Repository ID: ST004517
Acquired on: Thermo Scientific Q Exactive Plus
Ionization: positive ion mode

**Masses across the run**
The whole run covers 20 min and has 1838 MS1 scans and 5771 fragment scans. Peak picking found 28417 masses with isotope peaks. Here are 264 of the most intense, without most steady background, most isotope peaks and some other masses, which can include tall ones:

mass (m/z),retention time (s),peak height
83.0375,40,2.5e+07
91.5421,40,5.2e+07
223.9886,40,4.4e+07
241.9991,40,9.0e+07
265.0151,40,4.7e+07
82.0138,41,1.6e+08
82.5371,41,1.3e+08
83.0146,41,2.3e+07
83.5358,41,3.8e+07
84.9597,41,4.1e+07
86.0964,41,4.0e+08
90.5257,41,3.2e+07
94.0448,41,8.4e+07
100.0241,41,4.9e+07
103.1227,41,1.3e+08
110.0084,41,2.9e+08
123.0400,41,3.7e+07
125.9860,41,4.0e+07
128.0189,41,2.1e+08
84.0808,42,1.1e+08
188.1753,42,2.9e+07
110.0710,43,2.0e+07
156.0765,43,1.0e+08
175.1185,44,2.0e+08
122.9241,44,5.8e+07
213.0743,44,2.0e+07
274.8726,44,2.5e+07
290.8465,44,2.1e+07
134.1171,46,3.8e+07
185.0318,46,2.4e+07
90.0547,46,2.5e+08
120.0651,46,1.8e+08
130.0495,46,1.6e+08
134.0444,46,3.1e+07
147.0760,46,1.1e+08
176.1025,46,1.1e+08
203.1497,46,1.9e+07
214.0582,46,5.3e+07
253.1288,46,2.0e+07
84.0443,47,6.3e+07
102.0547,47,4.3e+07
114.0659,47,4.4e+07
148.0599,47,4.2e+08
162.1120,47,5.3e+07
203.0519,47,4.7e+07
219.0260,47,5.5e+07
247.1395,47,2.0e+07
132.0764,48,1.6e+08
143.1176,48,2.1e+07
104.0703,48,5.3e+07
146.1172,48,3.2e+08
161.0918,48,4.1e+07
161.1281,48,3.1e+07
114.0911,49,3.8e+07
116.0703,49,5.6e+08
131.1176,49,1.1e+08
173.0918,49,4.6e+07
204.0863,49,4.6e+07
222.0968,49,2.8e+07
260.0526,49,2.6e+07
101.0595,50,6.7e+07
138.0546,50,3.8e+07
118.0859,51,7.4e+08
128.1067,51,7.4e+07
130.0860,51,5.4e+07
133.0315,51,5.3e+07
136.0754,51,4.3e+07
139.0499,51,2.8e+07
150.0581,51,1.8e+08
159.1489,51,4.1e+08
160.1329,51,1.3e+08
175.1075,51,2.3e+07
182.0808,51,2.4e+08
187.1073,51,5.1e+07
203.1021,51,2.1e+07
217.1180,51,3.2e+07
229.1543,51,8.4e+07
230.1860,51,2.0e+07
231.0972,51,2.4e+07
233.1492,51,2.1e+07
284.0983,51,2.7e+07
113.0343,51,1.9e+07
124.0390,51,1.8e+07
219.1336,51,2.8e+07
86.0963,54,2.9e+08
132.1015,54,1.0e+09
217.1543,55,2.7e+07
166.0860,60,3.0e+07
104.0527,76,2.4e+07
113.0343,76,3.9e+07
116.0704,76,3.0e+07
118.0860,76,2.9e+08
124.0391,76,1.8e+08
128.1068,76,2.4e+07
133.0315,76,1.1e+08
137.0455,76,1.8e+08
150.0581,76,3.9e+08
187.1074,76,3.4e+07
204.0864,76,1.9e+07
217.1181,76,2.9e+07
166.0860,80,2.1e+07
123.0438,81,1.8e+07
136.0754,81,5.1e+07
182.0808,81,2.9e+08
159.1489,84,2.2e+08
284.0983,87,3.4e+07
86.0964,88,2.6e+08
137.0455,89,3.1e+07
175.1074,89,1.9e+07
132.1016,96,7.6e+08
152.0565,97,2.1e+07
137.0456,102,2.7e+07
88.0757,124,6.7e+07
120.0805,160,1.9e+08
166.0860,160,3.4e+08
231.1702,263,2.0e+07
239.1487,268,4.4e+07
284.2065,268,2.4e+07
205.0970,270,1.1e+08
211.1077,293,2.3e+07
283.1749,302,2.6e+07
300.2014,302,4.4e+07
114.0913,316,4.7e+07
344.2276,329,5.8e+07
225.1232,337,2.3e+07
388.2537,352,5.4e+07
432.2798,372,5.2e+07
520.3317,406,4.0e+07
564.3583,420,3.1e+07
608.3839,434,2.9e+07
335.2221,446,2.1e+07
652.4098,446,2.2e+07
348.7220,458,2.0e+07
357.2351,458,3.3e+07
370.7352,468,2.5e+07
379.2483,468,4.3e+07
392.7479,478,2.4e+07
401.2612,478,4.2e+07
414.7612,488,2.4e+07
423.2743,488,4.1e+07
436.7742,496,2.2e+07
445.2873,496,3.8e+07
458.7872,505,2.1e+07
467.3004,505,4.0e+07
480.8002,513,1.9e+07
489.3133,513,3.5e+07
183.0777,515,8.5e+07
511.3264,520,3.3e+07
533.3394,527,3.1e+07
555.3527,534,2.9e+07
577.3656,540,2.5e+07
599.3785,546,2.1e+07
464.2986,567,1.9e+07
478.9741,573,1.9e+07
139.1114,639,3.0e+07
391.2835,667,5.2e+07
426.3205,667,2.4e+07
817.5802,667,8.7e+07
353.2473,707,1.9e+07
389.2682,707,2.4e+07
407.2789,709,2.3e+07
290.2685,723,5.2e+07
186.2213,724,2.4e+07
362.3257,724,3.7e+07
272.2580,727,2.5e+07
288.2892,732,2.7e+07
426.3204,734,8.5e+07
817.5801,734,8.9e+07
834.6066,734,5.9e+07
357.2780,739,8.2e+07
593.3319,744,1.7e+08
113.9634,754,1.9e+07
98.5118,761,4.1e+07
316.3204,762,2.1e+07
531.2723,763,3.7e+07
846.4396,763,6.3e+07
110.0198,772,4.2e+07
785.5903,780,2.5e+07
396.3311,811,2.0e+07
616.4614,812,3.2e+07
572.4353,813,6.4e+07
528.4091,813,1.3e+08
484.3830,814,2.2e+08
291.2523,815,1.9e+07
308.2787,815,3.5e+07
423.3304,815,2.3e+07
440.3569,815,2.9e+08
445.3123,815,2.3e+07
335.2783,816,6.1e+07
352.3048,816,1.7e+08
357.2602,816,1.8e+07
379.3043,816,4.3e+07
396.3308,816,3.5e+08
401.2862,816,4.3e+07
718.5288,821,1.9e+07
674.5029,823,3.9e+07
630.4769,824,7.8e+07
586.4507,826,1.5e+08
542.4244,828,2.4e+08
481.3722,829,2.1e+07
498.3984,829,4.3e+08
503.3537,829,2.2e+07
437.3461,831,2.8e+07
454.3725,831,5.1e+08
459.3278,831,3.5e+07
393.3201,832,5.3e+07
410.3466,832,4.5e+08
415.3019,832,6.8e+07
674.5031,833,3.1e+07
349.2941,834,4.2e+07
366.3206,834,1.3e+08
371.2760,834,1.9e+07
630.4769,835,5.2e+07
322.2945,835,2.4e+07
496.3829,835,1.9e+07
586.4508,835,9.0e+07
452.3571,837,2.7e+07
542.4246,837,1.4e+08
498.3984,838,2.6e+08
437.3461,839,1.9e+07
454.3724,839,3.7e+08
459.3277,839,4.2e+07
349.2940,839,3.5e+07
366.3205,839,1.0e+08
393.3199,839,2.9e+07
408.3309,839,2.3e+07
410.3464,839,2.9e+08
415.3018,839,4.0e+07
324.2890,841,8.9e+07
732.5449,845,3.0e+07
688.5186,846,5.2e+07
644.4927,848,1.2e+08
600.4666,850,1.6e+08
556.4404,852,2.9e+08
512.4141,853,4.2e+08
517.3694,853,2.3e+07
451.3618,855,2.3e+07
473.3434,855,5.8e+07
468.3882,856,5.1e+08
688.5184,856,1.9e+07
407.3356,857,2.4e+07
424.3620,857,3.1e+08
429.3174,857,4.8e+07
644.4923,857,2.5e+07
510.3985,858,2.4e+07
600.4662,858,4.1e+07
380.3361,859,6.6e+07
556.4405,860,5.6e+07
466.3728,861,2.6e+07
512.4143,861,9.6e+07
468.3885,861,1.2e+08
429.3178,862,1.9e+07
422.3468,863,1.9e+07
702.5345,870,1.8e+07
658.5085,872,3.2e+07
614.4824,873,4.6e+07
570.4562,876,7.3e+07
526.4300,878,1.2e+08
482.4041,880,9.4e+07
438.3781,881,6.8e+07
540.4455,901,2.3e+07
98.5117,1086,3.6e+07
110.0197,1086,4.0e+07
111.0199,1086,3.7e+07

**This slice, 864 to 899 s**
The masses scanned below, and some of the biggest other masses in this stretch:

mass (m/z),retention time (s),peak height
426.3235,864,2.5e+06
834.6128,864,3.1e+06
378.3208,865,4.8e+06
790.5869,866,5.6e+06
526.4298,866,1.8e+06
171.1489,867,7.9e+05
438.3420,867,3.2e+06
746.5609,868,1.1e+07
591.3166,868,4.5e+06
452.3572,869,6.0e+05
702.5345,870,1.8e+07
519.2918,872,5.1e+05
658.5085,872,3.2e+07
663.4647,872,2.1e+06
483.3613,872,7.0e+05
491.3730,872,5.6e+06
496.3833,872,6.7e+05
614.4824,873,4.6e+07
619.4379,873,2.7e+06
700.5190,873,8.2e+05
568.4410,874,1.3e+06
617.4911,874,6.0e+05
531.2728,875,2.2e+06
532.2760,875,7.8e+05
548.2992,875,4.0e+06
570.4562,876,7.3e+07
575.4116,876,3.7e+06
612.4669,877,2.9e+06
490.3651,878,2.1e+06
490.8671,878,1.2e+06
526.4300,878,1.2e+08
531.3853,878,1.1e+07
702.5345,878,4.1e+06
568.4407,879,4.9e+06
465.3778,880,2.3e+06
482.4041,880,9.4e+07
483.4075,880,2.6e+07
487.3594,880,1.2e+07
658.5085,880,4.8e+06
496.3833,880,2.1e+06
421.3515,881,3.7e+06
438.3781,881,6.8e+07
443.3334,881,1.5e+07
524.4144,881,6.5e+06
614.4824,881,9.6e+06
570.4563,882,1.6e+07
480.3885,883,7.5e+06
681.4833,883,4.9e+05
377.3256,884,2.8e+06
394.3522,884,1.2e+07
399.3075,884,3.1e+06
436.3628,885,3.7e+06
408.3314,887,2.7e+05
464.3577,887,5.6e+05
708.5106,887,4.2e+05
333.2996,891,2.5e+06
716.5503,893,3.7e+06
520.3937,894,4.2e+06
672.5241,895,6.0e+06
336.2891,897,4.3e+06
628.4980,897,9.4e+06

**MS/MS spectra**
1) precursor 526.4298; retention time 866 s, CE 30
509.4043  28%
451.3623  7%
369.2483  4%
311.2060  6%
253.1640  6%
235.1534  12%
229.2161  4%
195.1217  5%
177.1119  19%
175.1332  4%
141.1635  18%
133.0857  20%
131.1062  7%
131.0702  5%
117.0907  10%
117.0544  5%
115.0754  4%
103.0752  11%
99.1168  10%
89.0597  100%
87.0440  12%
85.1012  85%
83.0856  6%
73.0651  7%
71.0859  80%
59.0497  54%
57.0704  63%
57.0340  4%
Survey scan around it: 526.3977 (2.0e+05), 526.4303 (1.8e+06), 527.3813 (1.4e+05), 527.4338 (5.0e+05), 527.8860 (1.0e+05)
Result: Ion C27H60NO8+, likely [M+NH4]+ of C27H56O8; structure open. Estimated probability 0.93. Likely class: Organooxygen compounds.
Assigned peaks:
- m/z 57.0340 C3H5O+
- m/z 57.0704 C4H9+
- m/z 59.0497 C3H7O+
- m/z 71.0859 C5H11+
- m/z 73.0651 C4H9O+
- m/z 83.0856 C6H11+
- m/z 85.1012 C6H13+
- m/z 87.0440 C4H7O2+
- m/z 99.1168 C7H15+
- m/z 103.0752 C5H11O2+
- m/z 115.0754 C6H11O2+
- m/z 117.0544 C5H9O3+
- m/z 117.0907 C6H13O2+
- m/z 131.0702 C6H11O3+
- m/z 131.1062 C7H15O2+
- m/z 141.1635 C10H21+
- m/z 175.1332 C9H19O3+
- m/z 195.1217 C8H19O5+
- m/z 229.2161 C14H29O2+
- m/z 235.1534 C11H23O5+
- m/z 253.1640 C11H25O6+
- m/z 311.2060 C14H31O7+
- m/z 369.2483 C17H37O8+ (loss of C10H23N)
- m/z 451.3623 C24H51O7+ (loss of C3H9NO)
- m/z 509.4043 C27H57O8+ (loss of NH3)
Chance of each structure for C27H56O8 [M+NH4]+:
- CCCCCCCCCCOCC(C)OCC(C)OCC(C)OCCOCCOCCOCCO (in silico) (0.18)
- not listed (0.82)

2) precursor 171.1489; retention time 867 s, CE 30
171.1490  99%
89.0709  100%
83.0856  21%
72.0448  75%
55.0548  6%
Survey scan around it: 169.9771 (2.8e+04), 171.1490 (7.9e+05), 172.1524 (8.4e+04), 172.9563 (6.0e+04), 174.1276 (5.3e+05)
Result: Ion C9H19N2O+, likely [M+H]+ of C9H18N2O; structure open. Estimated probability 0.90.
Assigned peaks:
- m/z 55.0548 C4H7+ (loss of C5H12N2O)
- m/z 72.0448 C3H6NO+ (loss of C6H13N)
- m/z 83.0856 C6H11+ (loss of C3H8N2O)
- m/z 89.0709 C3H9N2O+ (loss of C6H10)
- m/z 171.1490 C9H19N2O+ precursor
Chance of each structure for C9H18N2O [M+H]+:
- 3-Cyclohexyl-1,1-dimethylurea, CN(C)C(=O)NC1CCCCC1 (0.28)
- not listed (0.72)

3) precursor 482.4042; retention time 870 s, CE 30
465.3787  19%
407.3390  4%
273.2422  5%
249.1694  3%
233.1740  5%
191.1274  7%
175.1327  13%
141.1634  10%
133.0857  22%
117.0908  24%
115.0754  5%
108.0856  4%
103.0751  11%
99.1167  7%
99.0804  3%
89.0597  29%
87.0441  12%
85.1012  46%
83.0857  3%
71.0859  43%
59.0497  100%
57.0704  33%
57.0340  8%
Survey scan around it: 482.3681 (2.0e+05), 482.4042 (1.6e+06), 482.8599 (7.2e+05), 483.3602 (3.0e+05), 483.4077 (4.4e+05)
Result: Ion C25H56NO7+, likely [M+NH4]+ of C25H52O7; structure open. Estimated probability 0.97. Likely class: Organooxygen compounds.
Assigned peaks:
- m/z 57.0340 C3H5O+
- m/z 57.0704 C4H9+
- m/z 59.0497 C3H7O+
- m/z 71.0859 C5H11+
- m/z 85.1012 C6H13+
- m/z 87.0441 C4H7O2+
- m/z 99.1167 C7H15+
- m/z 103.0751 C5H11O2+
- m/z 115.0754 C6H11O2+
- m/z 117.0908 C6H13O2+
- m/z 141.1634 C10H21+
- m/z 175.1327 C9H19O3+
- m/z 191.1274 C9H19O4+
- m/z 233.1740 C12H25O4+
- m/z 465.3787 C25H53O7+ (loss of NH3)
Chance of each structure for C25H52O7 [M+NH4]+:
- CCCCCCCCCCOCC(C)OCC(C)OCC(C)OCCOCCOCCO (in silico) (0.21)
- CCCCCCCCCCCCCOCCOCCOCCOCCOCCOCCO (0.03)
- not listed (0.76)

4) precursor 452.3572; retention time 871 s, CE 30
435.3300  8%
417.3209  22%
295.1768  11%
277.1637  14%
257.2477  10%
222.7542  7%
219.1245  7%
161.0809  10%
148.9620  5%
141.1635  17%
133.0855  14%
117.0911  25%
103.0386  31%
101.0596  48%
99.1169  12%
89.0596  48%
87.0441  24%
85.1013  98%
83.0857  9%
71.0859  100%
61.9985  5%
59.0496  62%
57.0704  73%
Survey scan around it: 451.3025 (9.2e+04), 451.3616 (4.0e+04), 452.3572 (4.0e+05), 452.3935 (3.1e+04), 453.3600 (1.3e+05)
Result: Ion C23H50NO7+, likely [M+NH4]+ of C23H46O7; structure open. Estimated probability 0.90.
Assigned peaks:
- m/z 57.0704 C4H9+
- m/z 59.0496 C3H7O+
- m/z 71.0859 C5H11+
- m/z 83.0857 C6H11+
- m/z 85.1013 C6H13+
- m/z 87.0441 C4H7O2+
- m/z 89.0596 C4H9O2+
- m/z 99.1169 C7H15+
- m/z 101.0596 C5H9O2+
- m/z 103.0386 C4H7O3+
- m/z 117.0911 C6H13O2+
- m/z 133.0855 C6H13O3+
- m/z 141.1635 C10H21+
- m/z 161.0809 C7H13O4+
- m/z 257.2477 C16H33O2+ (loss of C7H17NO5)
- m/z 417.3209 C23H45O6+ (loss of H2O + NH3)
- m/z 435.3300 C23H47O7+ (loss of NH3)

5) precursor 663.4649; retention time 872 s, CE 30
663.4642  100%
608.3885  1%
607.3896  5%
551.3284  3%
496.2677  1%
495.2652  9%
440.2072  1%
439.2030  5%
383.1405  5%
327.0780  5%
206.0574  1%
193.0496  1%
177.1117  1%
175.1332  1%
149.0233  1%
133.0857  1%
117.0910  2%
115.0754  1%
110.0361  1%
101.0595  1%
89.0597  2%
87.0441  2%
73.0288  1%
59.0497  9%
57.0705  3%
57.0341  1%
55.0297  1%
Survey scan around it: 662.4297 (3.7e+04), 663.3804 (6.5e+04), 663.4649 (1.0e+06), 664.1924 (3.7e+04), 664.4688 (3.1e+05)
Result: Composition C33H68NaO11+; not identified further. This ion alone may not settle the call.

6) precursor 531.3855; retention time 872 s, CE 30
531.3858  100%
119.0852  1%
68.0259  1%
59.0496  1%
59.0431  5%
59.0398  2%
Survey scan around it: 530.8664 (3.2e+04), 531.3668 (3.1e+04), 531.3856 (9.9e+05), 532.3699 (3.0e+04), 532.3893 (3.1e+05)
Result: Composition C27H56NaO8+; not identified further. This ion alone may not settle the call.

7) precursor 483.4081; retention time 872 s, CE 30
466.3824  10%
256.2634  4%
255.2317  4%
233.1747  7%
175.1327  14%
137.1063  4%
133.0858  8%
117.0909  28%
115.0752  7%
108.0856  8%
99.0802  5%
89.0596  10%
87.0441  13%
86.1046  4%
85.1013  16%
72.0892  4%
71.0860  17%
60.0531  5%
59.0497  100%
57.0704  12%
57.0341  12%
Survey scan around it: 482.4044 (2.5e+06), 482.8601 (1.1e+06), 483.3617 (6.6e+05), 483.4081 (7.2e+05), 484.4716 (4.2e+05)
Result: Ion C25H56NO7+, likely [M+NH4]+ of C25H52O7; structure open. Estimated probability 0.92. Likely class: Organooxygen compounds. What was isolated is the M+1 isotope of that ion. The spectrum may be mixed.

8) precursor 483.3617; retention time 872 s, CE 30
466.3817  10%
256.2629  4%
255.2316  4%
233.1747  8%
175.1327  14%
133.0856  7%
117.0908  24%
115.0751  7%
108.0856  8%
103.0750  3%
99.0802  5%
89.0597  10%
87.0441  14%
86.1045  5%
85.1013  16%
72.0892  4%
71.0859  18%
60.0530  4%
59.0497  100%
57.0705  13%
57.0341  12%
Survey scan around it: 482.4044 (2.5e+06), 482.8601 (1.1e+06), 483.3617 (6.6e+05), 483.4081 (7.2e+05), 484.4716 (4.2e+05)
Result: Candidate ion formulas, none certain: C27H51N2O3S+ 0.14. By mass alone: 133.0856 C6H13O3+, 117.0908 C6H13O2+, 115.0751 C6H11O2+, 89.0597 C4H9O2+, 87.0441 C4H7O2+, 85.1013 C6H13+, 71.0859 C5H11+, 59.0497 C3H7O+, 57.0705 C4H9+, 57.0341 C3H5O+. The spectrum may be mixed.

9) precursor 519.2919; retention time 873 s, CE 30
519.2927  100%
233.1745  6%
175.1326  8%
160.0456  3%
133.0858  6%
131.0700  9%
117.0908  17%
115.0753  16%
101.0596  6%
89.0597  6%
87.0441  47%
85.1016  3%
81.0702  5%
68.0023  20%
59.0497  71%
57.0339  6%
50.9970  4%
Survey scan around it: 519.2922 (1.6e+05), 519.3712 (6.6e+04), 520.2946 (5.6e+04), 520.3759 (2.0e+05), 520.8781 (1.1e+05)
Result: Candidate ion formulas, none certain: C22H48O11P+ 0.57. Top candidate: [M+H]+ of C22H47O11P. Assuming C22H48O11P+: peaks explained: 233.1745 C12H25O4+, 175.1326 C9H19O3+, 133.0858 C6H13O3+, 131.0700 C6H11O3+, 117.0908 C6H13O2+, 115.0753 C6H11O2+, 101.0596 C5H9O2+, 89.0597 C4H9O2+, 87.0441 C4H7O2+, 85.1016 C6H13+, 81.0702 C6H9+, 59.0497 C3H7O+, 57.0339 C3H5O+.

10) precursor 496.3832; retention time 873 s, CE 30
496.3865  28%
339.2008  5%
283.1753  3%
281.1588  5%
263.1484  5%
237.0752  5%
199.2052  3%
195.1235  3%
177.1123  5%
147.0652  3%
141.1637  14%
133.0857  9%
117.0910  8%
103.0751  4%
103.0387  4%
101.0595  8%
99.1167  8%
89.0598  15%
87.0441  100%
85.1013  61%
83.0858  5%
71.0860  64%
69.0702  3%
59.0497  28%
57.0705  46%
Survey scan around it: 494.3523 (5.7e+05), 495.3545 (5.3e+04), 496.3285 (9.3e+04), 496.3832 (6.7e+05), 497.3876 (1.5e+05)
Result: Ion formula probably C25H54NO8+. Estimated probability 0.66.
Assigned peaks:
- m/z 57.0705 C4H9+
- m/z 59.0497 C3H7O+
- m/z 71.0860 C5H11+
- m/z 83.0858 C6H11+
- m/z 85.1013 C6H13+
- m/z 87.0441 C4H7O2+
- m/z 89.0598 C4H9O2+
- m/z 99.1167 C7H15+
- m/z 101.0595 C5H9O2+
- m/z 103.0387 C4H7O3+
- m/z 103.0751 C5H11O2+
- m/z 117.0910 C6H13O2+
- m/z 133.0857 C6H13O3+
- m/z 141.1637 C10H21+
- m/z 177.1123 C8H17O4+
- m/z 263.1484 C12H23O6+
- m/z 281.1588 C12H25O7+
- m/z 339.2008 C15H31O8+ (loss of C10H23N)
- m/z 496.3865 C25H54NO8+ precursor

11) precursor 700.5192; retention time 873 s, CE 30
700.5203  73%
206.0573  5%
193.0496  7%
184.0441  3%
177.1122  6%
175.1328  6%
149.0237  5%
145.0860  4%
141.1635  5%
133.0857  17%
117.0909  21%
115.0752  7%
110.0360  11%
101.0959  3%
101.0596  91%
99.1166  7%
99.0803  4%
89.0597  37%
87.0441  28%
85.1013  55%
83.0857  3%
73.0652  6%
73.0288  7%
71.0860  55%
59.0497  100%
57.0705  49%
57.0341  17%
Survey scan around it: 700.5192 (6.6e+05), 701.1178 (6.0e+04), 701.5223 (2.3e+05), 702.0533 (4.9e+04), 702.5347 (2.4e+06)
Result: Ion C35H74NO12+, likely [M+NH4]+ of C35H70O12; structure open. Estimated probability 0.78.
Assigned peaks:
- m/z 57.0341 C3H5O+
- m/z 57.0705 C4H9+
- m/z 59.0497 C3H7O+
- m/z 71.0860 C5H11+
- m/z 73.0288 C3H5O2+
- m/z 73.0652 C4H9O+
- m/z 85.1013 C6H13+
- m/z 87.0441 C4H7O2+
- m/z 89.0597 C4H9O2+
- m/z 99.1166 C7H15+
- m/z 101.0596 C5H9O2+
- m/z 110.0360 C6H6O2+•
- m/z 115.0752 C6H11O2+
- m/z 117.0909 C6H13O2+
- m/z 133.0857 C6H13O3+
- m/z 141.1635 C10H21+
- m/z 149.0237 C8H5O3+
- m/z 175.1328 C9H19O3+
- m/z 177.1122 C8H17O4+
- m/z 193.0496 C10H9O4+
- m/z 700.5203 C35H74NO12+ precursor

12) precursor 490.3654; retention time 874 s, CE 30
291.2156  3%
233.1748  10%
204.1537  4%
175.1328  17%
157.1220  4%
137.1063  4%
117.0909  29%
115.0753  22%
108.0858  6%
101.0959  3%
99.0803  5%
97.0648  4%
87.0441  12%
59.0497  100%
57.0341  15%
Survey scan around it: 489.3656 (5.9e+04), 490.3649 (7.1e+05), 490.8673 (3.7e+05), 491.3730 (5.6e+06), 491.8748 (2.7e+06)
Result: By mass alone: 117.0909 C6H13O2+, 115.0753 C6H11O2+, 99.0803 C6H11O+, 87.0441 C4H7O2+, 59.0497 C3H7O+, 57.0341 C3H5O+.

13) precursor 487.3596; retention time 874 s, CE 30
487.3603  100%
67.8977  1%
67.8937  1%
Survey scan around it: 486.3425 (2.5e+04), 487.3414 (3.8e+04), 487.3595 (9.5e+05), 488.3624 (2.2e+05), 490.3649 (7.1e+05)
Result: Comes out with scan 3, and together they fit one molecule, C25H52O7, as [M+NH4]+ there and [M+Na]+ here. That would make the ion C25H52NaO7+.

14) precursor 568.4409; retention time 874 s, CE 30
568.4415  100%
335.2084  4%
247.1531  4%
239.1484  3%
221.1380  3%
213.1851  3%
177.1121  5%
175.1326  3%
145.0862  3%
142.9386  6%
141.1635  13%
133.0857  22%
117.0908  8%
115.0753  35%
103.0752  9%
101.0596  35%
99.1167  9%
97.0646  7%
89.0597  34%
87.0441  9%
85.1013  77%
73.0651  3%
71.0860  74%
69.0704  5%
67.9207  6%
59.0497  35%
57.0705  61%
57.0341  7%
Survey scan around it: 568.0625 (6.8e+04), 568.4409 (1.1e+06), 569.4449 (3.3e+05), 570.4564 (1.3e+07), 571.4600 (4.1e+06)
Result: Ion C29H62NO9+, likely [M+NH4]+ of C29H58O9; structure open. Estimated probability 0.88.
Assigned peaks:
- m/z 57.0341 C3H5O+
- m/z 57.0705 C4H9+
- m/z 59.0497 C3H7O+
- m/z 69.0704 C5H9+
- m/z 71.0860 C5H11+
- m/z 85.1013 C6H13+
- m/z 87.0441 C4H7O2+
- m/z 89.0597 C4H9O2+
- m/z 97.0646 C6H9O+
- m/z 99.1167 C7H15+
- m/z 101.0596 C5H9O2+
- m/z 103.0752 C5H11O2+
- m/z 115.0753 C6H11O2+
- m/z 117.0908 C6H13O2+
- m/z 133.0857 C6H13O3+
- m/z 141.1635 C10H21+
- m/z 175.1326 C9H19O3+
- m/z 177.1121 C8H17O4+
- m/z 247.1531 C12H23O5+
- m/z 568.4415 C29H62NO9+ precursor

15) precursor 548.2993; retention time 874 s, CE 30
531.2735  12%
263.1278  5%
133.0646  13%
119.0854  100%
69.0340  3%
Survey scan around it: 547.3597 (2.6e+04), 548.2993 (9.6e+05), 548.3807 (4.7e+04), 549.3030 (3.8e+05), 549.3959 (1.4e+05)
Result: Candidate ion formulas, none certain: C33H42NO6+ 0.82. Assuming C33H42NO6+: assigned ions: 531.2735 C33H39O6+, 263.1278 C15H19O4+, 133.0646 C9H9O+, 119.0854 C9H11+. Precursor loses NH3 to 531.2735.

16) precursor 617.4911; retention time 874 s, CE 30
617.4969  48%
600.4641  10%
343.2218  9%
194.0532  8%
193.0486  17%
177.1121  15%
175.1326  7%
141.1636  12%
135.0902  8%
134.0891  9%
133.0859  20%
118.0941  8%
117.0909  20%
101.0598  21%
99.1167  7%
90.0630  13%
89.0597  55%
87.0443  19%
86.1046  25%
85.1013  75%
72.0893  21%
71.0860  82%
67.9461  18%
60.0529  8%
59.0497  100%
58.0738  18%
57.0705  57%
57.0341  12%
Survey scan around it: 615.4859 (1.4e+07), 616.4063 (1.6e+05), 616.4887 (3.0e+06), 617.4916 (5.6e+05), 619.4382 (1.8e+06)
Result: By mass alone: 141.1636 C10H21+, 133.0859 C6H13O3+, 117.0909 C6H13O2+, 101.0598 C5H9O2+, 99.1167 C7H15+, 89.0597 C4H9O2+, 87.0443 C4H7O2+, 85.1013 C6H13+, 71.0860 C5H11+, 59.0497 C3H7O+, 57.0705 C4H9+, 57.0341 C3H5O+. Often a marker: 133.0859 (polyethylene glycol unit), 89.0597 (polyethylene glycol unit); isomers are possible.

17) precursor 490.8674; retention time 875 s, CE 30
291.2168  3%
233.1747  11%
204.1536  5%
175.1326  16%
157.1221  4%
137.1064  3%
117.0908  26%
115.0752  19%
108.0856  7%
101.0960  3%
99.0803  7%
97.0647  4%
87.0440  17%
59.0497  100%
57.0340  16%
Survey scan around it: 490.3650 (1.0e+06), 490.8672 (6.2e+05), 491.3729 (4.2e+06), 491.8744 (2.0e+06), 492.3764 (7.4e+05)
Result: By mass alone: 117.0908 C6H13O2+, 115.0752 C6H11O2+, 99.0803 C6H11O+, 87.0440 C4H7O2+, 59.0497 C3H7O+, 57.0340 C3H5O+. The spectrum may be mixed.

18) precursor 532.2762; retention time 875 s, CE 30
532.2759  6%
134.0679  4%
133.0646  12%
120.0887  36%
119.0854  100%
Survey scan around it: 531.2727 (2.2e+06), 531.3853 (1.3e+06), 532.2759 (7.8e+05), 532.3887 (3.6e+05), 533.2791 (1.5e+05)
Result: By mass alone: 119.0854 C9H11+.

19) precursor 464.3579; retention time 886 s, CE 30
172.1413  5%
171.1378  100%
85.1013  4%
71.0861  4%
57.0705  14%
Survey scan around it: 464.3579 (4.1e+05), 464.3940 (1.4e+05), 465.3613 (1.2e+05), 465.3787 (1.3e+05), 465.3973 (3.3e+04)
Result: [M+NH4]+ of C24H46O7: Tetraethylene glycol di(2-ethylhexanoate), CCCCC(CC)C(=O)OCCOCCOCCOCCOC(=O)C(CC)CCCC. Estimated probability 0.90. Likely class: Fatty Acyls.
Assigned peaks:
- m/z 57.0705 C4H9+ (*CCCC)
- m/z 171.1378 C10H19O2+ (*CCOC(=O)C(CC)CCCC)
Chance of each structure for C24H46O7 [M+NH4]+:
- Tetraethylene glycol di(2-ethylhexanoate), CCCCC(CC)C(=O)OCCOCCOCCOCCOC(=O)C(CC)CCCC (0.90)
- not listed (0.10)

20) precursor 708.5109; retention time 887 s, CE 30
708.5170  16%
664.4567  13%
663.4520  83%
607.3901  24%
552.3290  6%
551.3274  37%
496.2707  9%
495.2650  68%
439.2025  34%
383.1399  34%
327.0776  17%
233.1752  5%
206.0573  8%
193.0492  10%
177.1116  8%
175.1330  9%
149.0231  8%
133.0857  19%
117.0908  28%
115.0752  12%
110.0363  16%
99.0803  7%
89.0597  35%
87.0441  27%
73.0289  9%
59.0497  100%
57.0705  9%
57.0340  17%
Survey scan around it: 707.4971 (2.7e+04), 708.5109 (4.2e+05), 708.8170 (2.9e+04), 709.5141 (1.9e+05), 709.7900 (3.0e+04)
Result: Precursor loses C2H7N to 663.4520. By mass alone: 133.0857 C6H13O3+, 117.0908 C6H13O2+, 115.0752 C6H11O2+, 99.0803 C6H11O+, 89.0597 C4H9O2+, 87.0441 C4H7O2+, 73.0289 C3H5O2+, 59.0497 C3H7O+, 57.0705 C4H9+, 57.0340 C3H5O+. Often a marker: 133.0857 (polyethylene glycol unit), 89.0597 (polyethylene glycol unit); isomers are possible.

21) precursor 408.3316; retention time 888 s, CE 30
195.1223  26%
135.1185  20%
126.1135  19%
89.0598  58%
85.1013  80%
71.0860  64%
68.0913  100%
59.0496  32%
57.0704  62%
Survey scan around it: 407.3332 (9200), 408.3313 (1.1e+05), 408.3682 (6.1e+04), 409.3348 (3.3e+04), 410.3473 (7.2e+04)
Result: Ion C21H46NO6+, likely [M+NH4]+ of C21H42O6; structure open. A better scan would help confirm this. Estimated probability 0.92.
Assigned peaks:
- m/z 57.0704 C4H9+
- m/z 59.0496 C3H7O+
- m/z 71.0860 C5H11+
- m/z 85.1013 C6H13+
- m/z 195.1223 C8H19O5+

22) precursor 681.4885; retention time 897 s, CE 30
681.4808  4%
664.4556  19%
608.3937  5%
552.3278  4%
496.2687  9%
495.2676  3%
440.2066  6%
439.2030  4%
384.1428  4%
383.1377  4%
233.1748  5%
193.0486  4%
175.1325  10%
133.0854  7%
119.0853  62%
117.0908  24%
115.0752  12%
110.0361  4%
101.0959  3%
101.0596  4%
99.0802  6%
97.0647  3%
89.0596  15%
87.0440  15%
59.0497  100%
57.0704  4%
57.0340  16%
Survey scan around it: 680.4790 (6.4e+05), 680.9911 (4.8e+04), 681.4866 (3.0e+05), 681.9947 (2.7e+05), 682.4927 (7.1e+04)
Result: Candidate ion formulas, none certain: C46H65O4+ 0.10. By mass alone: 119.0853 C9H11+, 117.0908 C6H13O2+, 115.0752 C6H11O2+, 99.0802 C6H11O+, 89.0596 C4H9O2+, 87.0440 C4H7O2+, 59.0497 C3H7O+, 57.0340 C3H5O+. The spectrum may be mixed.

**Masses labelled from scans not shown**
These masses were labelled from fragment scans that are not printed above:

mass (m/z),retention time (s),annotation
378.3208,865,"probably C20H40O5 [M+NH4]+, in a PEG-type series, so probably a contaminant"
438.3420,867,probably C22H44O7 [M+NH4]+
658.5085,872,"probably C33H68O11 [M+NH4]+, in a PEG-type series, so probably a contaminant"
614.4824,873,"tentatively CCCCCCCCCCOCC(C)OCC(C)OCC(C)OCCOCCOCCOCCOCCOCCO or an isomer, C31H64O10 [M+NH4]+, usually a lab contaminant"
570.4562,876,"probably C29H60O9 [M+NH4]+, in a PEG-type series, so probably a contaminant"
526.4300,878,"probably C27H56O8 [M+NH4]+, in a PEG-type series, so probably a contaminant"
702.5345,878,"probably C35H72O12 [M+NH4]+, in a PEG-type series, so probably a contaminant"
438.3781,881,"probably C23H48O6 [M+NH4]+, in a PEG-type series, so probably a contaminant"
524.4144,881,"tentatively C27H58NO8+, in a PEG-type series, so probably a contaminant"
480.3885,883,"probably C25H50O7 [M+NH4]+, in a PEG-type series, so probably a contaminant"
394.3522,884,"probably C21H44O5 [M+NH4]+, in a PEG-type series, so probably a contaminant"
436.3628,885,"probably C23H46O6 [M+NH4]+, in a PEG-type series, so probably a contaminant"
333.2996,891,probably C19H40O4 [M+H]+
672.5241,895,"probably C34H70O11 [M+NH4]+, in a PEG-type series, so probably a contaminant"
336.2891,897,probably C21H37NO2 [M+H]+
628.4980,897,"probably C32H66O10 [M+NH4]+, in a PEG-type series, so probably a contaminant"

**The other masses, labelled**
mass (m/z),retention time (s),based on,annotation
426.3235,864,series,"probably an ethoxylated polymer, one of a series 44.026 Da apart in neutral mass"
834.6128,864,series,"probably an ethoxylated polymer, one of a series 44.026 Da apart in neutral mass"
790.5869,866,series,"probably an ethoxylated polymer, one of a series 44.026 Da apart in neutral mass"
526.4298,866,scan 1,probably C27H56O8 [M+NH4]+
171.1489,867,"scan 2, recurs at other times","probably C9H18N2O [M+H]+ (perhaps background, or a peak's tail)"
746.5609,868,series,"probably an ethoxylated polymer, one of a series 44.026 Da apart in neutral mass"
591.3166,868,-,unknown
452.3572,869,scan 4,probably C23H46O7 [M+NH4]+
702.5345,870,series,"probably an ethoxylated polymer, one of a series 44.026 Da apart in neutral mass"
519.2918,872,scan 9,unknown
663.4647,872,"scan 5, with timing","probably [M+Na]+ of the molecule that gives 658.5085 (C33H68O11), in a PEG-type series, so probably a contaminant"
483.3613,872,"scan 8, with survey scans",probably an isotope peak of 482.8598
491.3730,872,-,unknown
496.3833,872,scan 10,tentatively C25H54NO8+
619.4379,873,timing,"probably [M+Na]+ of the molecule that gives 614.4824 (C31H64O10), usually a lab contaminant"
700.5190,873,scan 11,probably C35H70O12 [M+NH4]+
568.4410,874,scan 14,probably C29H58O9 [M+NH4]+
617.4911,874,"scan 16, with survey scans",probably an isotope peak of 614.4824
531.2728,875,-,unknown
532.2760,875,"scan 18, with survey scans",probably an isotope peak of 531.2728
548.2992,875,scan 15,unknown
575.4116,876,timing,"probably [M+Na]+ of the molecule that gives 570.4562 (C29H60O9), in a PEG-type series, so probably a contaminant"
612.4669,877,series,"probably an ethoxylated polymer, one of a series 44.026 Da apart in neutral mass"
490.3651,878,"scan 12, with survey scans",probably an isotope peak of 487.3594
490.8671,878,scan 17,unknown
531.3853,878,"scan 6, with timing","probably [M+Na]+ of the molecule that gives 526.4300 (C27H56O8), in a PEG-type series, so probably a contaminant"
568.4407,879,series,"probably an ethoxylated polymer, one of a series 44.026 Da apart in neutral mass"
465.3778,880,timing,"probably [M+H]+ of the molecule that gives 482.4041 (C25H52O7), in a PEG-type series, so probably a contaminant"
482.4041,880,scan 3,"probably C25H52O7 [M+NH4]+, in a PEG-type series, so probably a contaminant"
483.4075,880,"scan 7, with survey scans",probably an isotope peak of 482.4041
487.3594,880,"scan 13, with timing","probably [M+Na]+ of the molecule that gives 482.4041 (C25H52O7), in a PEG-type series, so probably a contaminant"
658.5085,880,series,"probably an ethoxylated polymer, one of a series 44.026 Da apart in neutral mass"
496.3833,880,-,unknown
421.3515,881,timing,"probably [M+H]+ of the molecule that gives 438.3781 (C23H48O6), in a PEG-type series, so probably a contaminant"
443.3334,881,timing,"probably [M+Na]+ of the molecule that gives 438.3781 (C23H48O6), in a PEG-type series, so probably a contaminant"
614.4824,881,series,"probably an ethoxylated polymer, one of a series 44.026 Da apart in neutral mass"
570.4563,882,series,"probably an ethoxylated polymer, one of a series 44.026 Da apart in neutral mass"
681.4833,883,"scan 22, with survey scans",probably an isotope peak of 680.4790
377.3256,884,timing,"probably [M+H]+ of the molecule that gives 394.3522 (C21H44O5), in a PEG-type series, so probably a contaminant"
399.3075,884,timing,"probably [M+Na]+ of the molecule that gives 394.3522 (C21H44O5), in a PEG-type series, so probably a contaminant"
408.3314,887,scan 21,probably C21H42O6 [M+NH4]+
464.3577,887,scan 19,"Tetraethylene glycol di(2-ethylhexanoate), C24H46O7 [M+NH4]+, usually a lab contaminant"
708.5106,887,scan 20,unknown
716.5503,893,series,"probably an ethoxylated polymer, one of a series 44.026 Da apart in neutral mass"
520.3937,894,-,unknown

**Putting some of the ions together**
- At 872 s, 2 masses probably come from one molecule, C33H68O11, in a PEG-type series, so probably a contaminant: 658.5085 [M+NH4]+ and 663.4647 [M+Na]+.
- At 873 s, 2 masses probably come from one molecule, tentatively CCCCCCCCCCOCC(C)OCC(C)OCC(C)OCCOCCOCCOCCOCCOCCO or an isomer (C31H64O10), usually a lab contaminant: 614.4824 [M+NH4]+ and 619.4379 [M+Na]+.
- At 876 s, 2 masses probably come from one molecule, C29H60O9, in a PEG-type series, so probably a contaminant: 570.4562 [M+NH4]+ and 575.4116 [M+Na]+.
- At 878 s, 2 masses probably come from one molecule, C27H56O8, in a PEG-type series, so probably a contaminant: 526.4300 [M+NH4]+ and 531.3853 [M+Na]+.
- At 880 s, 3 masses probably come from one molecule, C25H52O7, in a PEG-type series, so probably a contaminant: 482.4041 [M+NH4]+, 465.3778 [M+H]+ and 487.3594 [M+Na]+.
- At 881 s, 3 masses probably come from one molecule, C23H48O6, in a PEG-type series, so probably a contaminant: 438.3781 [M+NH4]+, 421.3515 [M+H]+ and 443.3334 [M+Na]+.
- At 884 s, 3 masses probably come from one molecule, C21H44O5, in a PEG-type series, so probably a contaminant: 394.3522 [M+NH4]+, 377.3256 [M+H]+ and 399.3075 [M+Na]+.